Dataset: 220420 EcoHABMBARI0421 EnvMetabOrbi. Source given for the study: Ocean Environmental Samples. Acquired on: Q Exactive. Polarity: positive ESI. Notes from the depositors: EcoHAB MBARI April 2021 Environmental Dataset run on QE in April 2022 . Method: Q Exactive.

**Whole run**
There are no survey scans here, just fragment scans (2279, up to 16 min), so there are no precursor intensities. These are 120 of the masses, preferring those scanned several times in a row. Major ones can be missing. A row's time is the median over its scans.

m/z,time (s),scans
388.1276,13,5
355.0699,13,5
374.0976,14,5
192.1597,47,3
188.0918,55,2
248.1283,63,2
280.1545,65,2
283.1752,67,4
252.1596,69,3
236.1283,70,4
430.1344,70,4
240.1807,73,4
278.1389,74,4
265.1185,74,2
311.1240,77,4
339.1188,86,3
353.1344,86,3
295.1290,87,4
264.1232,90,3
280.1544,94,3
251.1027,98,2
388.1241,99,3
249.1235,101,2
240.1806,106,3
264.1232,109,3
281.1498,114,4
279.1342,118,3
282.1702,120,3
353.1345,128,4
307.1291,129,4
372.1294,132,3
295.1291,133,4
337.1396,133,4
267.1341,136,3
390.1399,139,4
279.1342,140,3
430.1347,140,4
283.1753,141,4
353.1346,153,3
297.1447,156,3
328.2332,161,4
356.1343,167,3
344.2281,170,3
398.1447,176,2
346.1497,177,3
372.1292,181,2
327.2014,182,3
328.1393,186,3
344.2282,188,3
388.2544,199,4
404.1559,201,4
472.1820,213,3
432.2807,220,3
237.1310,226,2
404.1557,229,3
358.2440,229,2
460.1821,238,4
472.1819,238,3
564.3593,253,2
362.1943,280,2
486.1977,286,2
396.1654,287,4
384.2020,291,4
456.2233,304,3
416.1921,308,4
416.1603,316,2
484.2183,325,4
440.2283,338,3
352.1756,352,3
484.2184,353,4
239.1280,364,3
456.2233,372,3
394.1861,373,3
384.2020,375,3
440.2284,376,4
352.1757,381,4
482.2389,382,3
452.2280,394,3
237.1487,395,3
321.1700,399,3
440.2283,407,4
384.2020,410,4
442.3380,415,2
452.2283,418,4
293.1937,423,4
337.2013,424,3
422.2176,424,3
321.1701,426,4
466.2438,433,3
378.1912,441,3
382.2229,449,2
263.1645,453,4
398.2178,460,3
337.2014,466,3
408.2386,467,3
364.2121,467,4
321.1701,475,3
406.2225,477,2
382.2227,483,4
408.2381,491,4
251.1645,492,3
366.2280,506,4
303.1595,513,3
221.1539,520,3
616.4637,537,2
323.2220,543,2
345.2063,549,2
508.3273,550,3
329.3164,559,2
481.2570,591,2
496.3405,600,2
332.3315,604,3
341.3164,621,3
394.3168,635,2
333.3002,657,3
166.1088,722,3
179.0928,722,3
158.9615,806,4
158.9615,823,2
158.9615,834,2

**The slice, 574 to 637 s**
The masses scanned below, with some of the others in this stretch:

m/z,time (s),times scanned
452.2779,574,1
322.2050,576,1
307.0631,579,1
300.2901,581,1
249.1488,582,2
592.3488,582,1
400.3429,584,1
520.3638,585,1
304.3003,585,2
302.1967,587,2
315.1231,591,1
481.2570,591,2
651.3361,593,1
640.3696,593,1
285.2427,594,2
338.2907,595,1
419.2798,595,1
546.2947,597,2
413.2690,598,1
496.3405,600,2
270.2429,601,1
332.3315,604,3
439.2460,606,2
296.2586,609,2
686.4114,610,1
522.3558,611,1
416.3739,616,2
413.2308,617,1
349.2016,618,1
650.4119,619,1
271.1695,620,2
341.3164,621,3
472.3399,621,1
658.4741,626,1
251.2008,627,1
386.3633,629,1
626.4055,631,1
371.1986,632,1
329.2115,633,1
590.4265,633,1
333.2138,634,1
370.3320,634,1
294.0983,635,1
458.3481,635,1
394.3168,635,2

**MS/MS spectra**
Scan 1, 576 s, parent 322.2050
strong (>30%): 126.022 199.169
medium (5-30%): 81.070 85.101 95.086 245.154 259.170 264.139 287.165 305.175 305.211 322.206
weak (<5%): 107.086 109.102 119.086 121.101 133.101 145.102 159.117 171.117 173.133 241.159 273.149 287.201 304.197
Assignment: By mass alone: 95.086 C7H11+, 85.101 C6H13+, 81.070 C6H9+. Candidate ion formulas, none certain: C15H32NO4S+, score 0.48. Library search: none.

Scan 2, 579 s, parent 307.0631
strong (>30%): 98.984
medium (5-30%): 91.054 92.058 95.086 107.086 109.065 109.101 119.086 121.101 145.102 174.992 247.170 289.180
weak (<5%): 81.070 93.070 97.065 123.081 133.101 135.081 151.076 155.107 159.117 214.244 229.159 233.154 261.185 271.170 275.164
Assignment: By mass alone: 145.102 C11H13+, 121.101 C9H13+, 119.086 C9H11+, 109.065 C7H9O+, 107.086 C8H11+, 95.086 C7H11+, 91.054 C7H7+. Formula: undetermined. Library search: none.

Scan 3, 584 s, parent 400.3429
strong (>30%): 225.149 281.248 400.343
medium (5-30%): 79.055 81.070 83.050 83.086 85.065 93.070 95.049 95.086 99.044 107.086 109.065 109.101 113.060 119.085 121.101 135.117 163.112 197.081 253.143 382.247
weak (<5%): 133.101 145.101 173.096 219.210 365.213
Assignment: Ion formula probably C23H46NO4+. This scan alone may not settle the call.
Annotated peaks:
- 79.055 C6H7+
- 81.070 C6H9+
- 83.050 C5H7O+
- 83.086 C6H11+
- 85.065 C5H9O+
- 93.070 C7H9+
- 95.049 C6H7O+
- 95.086 C7H11+
- 99.044 C5H7O2+
- 107.086 C8H11+
- 109.065 C7H9O+
- 109.101 C8H13+
- 113.060 C6H9O2+
- 119.085 C9H11+
- 121.101 C9H13+
- 133.101 C10H13+
- 135.117 C10H15+
- 145.101 C11H13+
- 163.112 C11H15O+
- 173.096 C12H13O+
- 219.210 C16H27+
- 281.248 C18H33O2+ (loss of C5H13NO2)
- 400.343 C23H46NO4+ precursor

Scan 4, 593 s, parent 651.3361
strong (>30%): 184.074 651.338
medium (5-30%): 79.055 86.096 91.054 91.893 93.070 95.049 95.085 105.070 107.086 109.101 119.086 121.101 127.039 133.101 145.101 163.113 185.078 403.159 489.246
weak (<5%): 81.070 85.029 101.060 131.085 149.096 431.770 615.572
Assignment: By mass alone: 149.096 C10H13O+, 145.101 C11H13+, 133.101 C10H13+, 127.039 C6H7O3+, 121.101 C9H13+, 119.086 C9H11+, 109.101 C8H13+, 107.086 C8H11+, 105.070 C8H9+, 101.060 C5H9O2+, 95.085 C7H11+, 95.049 C6H7O+, 93.070 C7H9+, 91.054 C7H7+, 86.096 C5H12N+, 85.029 C4H5O2+, 81.070 C6H9+, 79.055 C6H7+. Formula: undetermined. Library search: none.

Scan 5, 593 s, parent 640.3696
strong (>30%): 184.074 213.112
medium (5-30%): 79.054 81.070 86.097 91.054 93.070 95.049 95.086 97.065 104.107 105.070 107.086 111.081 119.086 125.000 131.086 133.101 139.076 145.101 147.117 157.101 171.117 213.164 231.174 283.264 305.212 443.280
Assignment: Candidate ion formulas, none certain: C33H54NO11+, score 0.80. If C33H54NO11+: fragments: 443.280 C27H39O5+, 305.212 C19H29O3+, 283.264 C18H35O2+, 231.174 C16H23O+, 213.164 C16H21+, 213.112 C11H17O4+, 171.117 C13H15+, 157.101 C12H13+, 147.117 C11H15+, 145.101 C11H13+, 139.076 C8H11O2+, 133.101 C10H13+, 131.086 C10H11+, 119.086 C9H11+, 111.081 C7H11O+, 107.086 C8H11+, 105.070 C8H9+, 97.065 C6H9O+, 95.086 C7H11+, 95.049 C6H7O+, 93.070 C7H9+, 91.054 C7H7+, 81.070 C6H9+, 79.054 C6H7+. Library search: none.

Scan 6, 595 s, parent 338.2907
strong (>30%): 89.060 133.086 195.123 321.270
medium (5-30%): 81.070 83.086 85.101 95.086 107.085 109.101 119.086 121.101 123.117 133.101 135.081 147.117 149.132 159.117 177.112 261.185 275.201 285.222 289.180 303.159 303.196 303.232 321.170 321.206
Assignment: [M+NH4]+ of C17H36O5; a weak lead is 2-[2-[2-(2-nonoxyethoxy)ethoxy]ethoxy]ethanol, CCCCCCCCCOCCOCCOCCOCCO or something close to it.
Annotated peaks:
- 81.070 C6H9+
- 83.086 C6H11+
- 85.101 C6H13+
- 95.086 C7H11+
- 107.085 C8H11+
- 109.101 C8H13+
- 119.086 C9H11+
- 121.101 C9H13+
- 123.117 C9H15+
- 133.101 C10H13+
- 135.081 C9H11O+
- 147.117 C11H15+
- 149.132 C11H17+
- 159.117 C12H15+
- 195.123 C8H19O5+ (loss of C9H21N)
Chance of each structure for C17H36O5 [M+NH4]+:
- 2-[2-[2-(2-nonoxyethoxy)ethoxy]ethoxy]ethanol, CCCCCCCCCOCCOCCOCCOCCO 0.34
- something else 0.66

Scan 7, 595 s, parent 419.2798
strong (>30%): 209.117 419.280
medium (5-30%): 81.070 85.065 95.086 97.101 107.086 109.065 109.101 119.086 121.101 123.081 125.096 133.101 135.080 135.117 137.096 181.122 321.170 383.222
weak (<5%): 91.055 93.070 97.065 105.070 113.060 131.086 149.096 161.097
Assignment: [M+H]+ of C25H38O5; a weak lead is smenopyrone, CCc1oc(C(C)C(O)C(C)C2=C(C)C(=O)C(C)C(C(C)CC)O2)c(C)c(=O)c1C or something close to it.
Annotated peaks:
- 81.070 C6H9+
- 85.065 C5H9O+
- 91.055 C7H7+
- 93.070 C7H9+
- 95.086 C7H11+
- 97.065 C6H9O+
- 97.101 C7H13+
- 105.070 C8H9+
- 107.086 C8H11+
- 109.065 C7H9O+
- 109.101 C8H13+
- 113.060 C6H9O2+
- 119.086 C9H11+
- 121.101 C9H13+
- 123.081 C8H11O+
- 125.096 C8H13O+
- 131.086 C10H11+
- 133.101 C10H13+
- 135.080 C9H11O+
- 135.117 C10H15+
- 137.096 C9H13O+
- 149.096 C10H13O+
- 161.097 C11H13O+
- 181.122 C11H17O2+
- 209.117 C12H17O3+
- 321.170 C18H25O5+ (loss of C7H14)
- 419.280 C25H39O5+ precursor
Chance of each structure for C25H38O5 [M+H]+:
- smenopyrone, CCc1oc(C(C)C(O)C(C)C2=C(C)C(=O)C(C)C(C(C)CC)O2)c(C)c(=O)c1C 0.17
- something else 0.83

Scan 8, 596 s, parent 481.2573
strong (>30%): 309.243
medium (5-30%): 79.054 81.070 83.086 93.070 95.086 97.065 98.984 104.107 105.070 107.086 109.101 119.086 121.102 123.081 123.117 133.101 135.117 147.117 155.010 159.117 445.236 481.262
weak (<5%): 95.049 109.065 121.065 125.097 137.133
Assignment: Likely the lipid LPG 16:2 (C22H41O9P, [M+H]+).
Annotated peaks:
- 79.054 C6H7+
- 81.070 C6H9+
- 83.086 C6H11+
- 93.070 C7H9+
- 95.049 C6H7O+
- 95.086 C7H11+
- 97.065 C6H9O+
- 98.984 H4O4P+
- 105.070 C8H9+
- 107.086 C8H11+
- 109.065 C7H9O+
- 109.101 C8H13+
- 119.086 C9H11+
- 121.065 C8H9O+
- 121.102 C9H13+
- 123.081 C8H11O+
- 123.117 C9H15+
- 125.097 C8H13O+
- 133.101 C10H13+
- 135.117 C10H15+
- 137.133 C10H17+
- 147.117 C11H15+
- 155.010 C3H8O5P+
- 159.117 C12H15+
- 309.243 C19H33O3+ (loss of C3H9O6P)
- 445.236 C22H38O7P+ (loss of 2 H2O)
- 481.262 C22H42O9P+ precursor

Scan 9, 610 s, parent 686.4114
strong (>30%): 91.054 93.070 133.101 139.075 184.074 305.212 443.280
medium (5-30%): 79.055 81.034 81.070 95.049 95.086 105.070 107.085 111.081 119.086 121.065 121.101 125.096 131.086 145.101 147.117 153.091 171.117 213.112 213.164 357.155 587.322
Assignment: Candidate ion formulas, none certain: C35H60NO12+, score 0.79. If right, neutral C35H56O12, [M+NH4]+. If C35H60NO12+: fragment formulas: 587.322 C33H47O9+, 357.155 C17H25O8+, 305.212 C19H29O3+, 213.164 C16H21+, 213.112 C11H17O4+, 171.117 C13H15+, 153.091 C9H13O2+, 147.117 C11H15+, 145.101 C11H13+, 139.075 C8H11O2+, 133.101 C10H13+, 131.086 C10H11+, 125.096 C8H13O+, 121.101 C9H13+, 121.065 C8H9O+, 119.086 C9H11+, 111.081 C7H11O+, 107.085 C8H11+, 105.070 C8H9+, 95.086 C7H11+, 95.049 C6H7O+, 93.070 C7H9+, 91.054 C7H7+, 81.070 C6H9+, 81.034 C5H5O+, 79.055 C6H7+. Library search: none.

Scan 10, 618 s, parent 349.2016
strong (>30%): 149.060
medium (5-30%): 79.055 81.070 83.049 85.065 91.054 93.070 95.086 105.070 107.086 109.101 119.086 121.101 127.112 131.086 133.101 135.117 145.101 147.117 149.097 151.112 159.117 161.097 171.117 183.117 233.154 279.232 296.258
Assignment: C20H29O5+; most likely C20H28O5 as [M+H]+. No structure assigned.
Annotated peaks:
- 79.055 C6H7+
- 81.070 C6H9+
- 83.049 C5H7O+
- 85.065 C5H9O+
- 91.054 C7H7+
- 93.070 C7H9+
- 95.086 C7H11+
- 105.070 C8H9+
- 107.086 C8H11+
- 109.101 C8H13+
- 119.086 C9H11+
- 121.101 C9H13+
- 127.112 C8H15O+
- 131.086 C10H11+
- 133.101 C10H13+
- 135.117 C10H15+
- 145.101 C11H13+
- 147.117 C11H15+
- 149.060 C9H9O2+
- 149.097 C10H13O+
- 151.112 C10H15O+ (loss of C10H14O4)
- 159.117 C12H15+ (loss of C8H14O5)
- 161.097 C11H13O+ (loss of C9H16O4)
- 171.117 C13H15+ (loss of C7H14O5)
- 183.117 C14H15+ (loss of C6H14O5)
- 233.154 C15H21O2+ (loss of C5H8O3)

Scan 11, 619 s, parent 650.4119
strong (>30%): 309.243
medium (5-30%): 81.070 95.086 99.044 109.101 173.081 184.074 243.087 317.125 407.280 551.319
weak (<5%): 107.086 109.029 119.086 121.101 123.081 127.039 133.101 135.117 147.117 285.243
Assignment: By mass alone: 173.081 C8H13O4+, 109.101 C8H13+, 99.044 C5H7O2+, 95.086 C7H11+, 81.070 C6H9+. Formula: undetermined. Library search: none.

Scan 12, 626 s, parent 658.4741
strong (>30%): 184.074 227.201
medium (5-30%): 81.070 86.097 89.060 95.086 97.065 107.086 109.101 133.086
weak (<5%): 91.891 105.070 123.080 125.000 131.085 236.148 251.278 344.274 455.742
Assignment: By mass alone: 133.086 C6H13O3+, 109.101 C8H13+, 107.086 C8H11+, 97.065 C6H9O+, 95.086 C7H11+, 89.060 C4H9O2+, 86.097 C5H12N+, 81.070 C6H9+. Possible markers: 89.060 (polyethylene glycol unit). Formula: undetermined. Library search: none.

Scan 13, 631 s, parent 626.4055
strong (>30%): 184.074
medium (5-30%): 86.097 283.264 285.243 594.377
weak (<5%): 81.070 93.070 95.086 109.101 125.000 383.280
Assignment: Candidate ion formulas, none certain: C37H56NO7+, score 0.59. If C37H56NO7+: assigned product ions: 383.280 C22H39O5+, 285.243 C17H33O3+, 283.264 C18H35O2+, 95.086 C7H11+, 86.097 C5H12N+. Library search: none.

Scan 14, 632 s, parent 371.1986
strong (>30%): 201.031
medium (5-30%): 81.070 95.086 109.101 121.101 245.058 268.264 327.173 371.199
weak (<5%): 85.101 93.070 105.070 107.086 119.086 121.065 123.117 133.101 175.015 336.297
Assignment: By mass alone: 121.101 C9H13+, 109.101 C8H13+, 95.086 C7H11+, 81.070 C6H9+. Candidate ion formulas, none certain: C19H32O5P+, score 0.11. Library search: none.

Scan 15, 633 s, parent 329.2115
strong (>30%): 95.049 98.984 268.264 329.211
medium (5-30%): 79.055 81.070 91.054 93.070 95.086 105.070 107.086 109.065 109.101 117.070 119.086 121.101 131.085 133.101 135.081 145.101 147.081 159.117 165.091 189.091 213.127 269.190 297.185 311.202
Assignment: Composition C21H29O3+; not identified further.
Annotated peaks:
- 79.055 C6H7+
- 81.070 C6H9+
- 91.054 C7H7+
- 93.070 C7H9+
- 95.049 C6H7O+
- 95.086 C7H11+
- 105.070 C8H9+
- 107.086 C8H11+
- 109.065 C7H9O+
- 109.101 C8H13+
- 117.070 C9H9+
- 119.086 C9H11+
- 121.101 C9H13+
- 131.085 C10H11+ (loss of C11H18O3)
- 133.101 C10H13+ (loss of C11H16O3)
- 135.081 C9H11O+ (loss of C12H18O2)
- 145.101 C11H13+ (loss of C10H16O3)
- 147.081 C10H11O+ (loss of C11H18O2)
- 159.117 C12H15+ (loss of C9H14O3)
- 165.091 C10H13O2+ (loss of C11H16O)
- 189.091 C12H13O2+ (loss of C9H16O)
- 213.127 C15H17O+ (loss of C6H12O2)
- 269.190 C19H25O+ (loss of C2H4O2)
- 297.185 C20H25O2+ (loss of CH4O)
- 329.211 C21H29O3+ precursor

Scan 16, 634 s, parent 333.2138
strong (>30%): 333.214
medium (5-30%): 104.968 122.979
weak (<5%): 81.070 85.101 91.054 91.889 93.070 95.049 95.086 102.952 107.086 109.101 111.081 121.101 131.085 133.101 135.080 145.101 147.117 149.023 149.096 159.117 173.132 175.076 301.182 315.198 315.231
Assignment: By mass alone: 149.096 C10H13O+, 133.101 C10H13+, 121.101 C9H13+, 111.081 C7H11O+, 109.101 C8H13+, 107.086 C8H11+, 95.086 C7H11+, 95.049 C6H7O+, 93.070 C7H9+, 91.054 C7H7+, 85.101 C6H13+, 81.070 C6H9+. Formula: undetermined. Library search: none.

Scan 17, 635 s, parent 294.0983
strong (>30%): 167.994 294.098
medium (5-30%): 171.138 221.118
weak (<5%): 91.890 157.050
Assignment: Candidate ion formulas, none certain: C15H20NOS2+, score 0.29. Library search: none.

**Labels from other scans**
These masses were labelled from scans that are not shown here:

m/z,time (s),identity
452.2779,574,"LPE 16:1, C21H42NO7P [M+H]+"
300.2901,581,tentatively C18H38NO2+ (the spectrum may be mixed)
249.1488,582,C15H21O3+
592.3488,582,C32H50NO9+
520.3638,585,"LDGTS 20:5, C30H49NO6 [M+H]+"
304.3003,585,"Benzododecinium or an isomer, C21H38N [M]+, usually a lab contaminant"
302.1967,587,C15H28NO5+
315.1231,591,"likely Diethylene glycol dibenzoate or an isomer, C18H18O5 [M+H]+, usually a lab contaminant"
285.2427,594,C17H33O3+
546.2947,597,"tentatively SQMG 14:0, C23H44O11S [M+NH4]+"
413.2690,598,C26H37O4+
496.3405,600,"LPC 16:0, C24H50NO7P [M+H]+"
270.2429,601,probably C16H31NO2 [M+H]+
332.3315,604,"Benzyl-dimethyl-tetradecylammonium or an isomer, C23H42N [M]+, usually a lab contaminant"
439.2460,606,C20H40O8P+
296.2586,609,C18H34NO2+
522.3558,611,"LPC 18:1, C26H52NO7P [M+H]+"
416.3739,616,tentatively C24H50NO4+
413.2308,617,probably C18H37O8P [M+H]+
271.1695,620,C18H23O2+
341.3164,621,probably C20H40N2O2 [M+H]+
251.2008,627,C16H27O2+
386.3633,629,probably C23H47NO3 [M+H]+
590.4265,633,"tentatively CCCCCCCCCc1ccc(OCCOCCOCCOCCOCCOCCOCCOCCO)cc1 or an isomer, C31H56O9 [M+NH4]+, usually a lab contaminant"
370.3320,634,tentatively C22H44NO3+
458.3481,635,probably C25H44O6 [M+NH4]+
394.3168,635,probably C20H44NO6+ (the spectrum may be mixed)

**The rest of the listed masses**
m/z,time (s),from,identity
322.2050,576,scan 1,unknown
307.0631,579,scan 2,unknown
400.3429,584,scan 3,tentatively C23H46NO4+
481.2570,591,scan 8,"likely LPG 16:2, C22H41O9P [M+H]+"
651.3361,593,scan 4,unknown
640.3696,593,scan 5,unknown
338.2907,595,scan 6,"tentatively 2-[2-[2-(2-nonoxyethoxy)ethoxy]ethoxy]ethanol or an isomer, C17H36O5 [M+NH4]+, usually a lab contaminant"
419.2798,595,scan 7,"tentatively smenopyrone or an isomer, C25H38O5 [M+H]+"
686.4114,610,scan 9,unknown
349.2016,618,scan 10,probably C20H28O5 [M+H]+
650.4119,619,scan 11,unknown
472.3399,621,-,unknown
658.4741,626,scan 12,unknown
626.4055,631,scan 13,unknown
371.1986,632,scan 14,unknown
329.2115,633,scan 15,C21H29O3+
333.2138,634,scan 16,unknown
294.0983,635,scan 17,unknown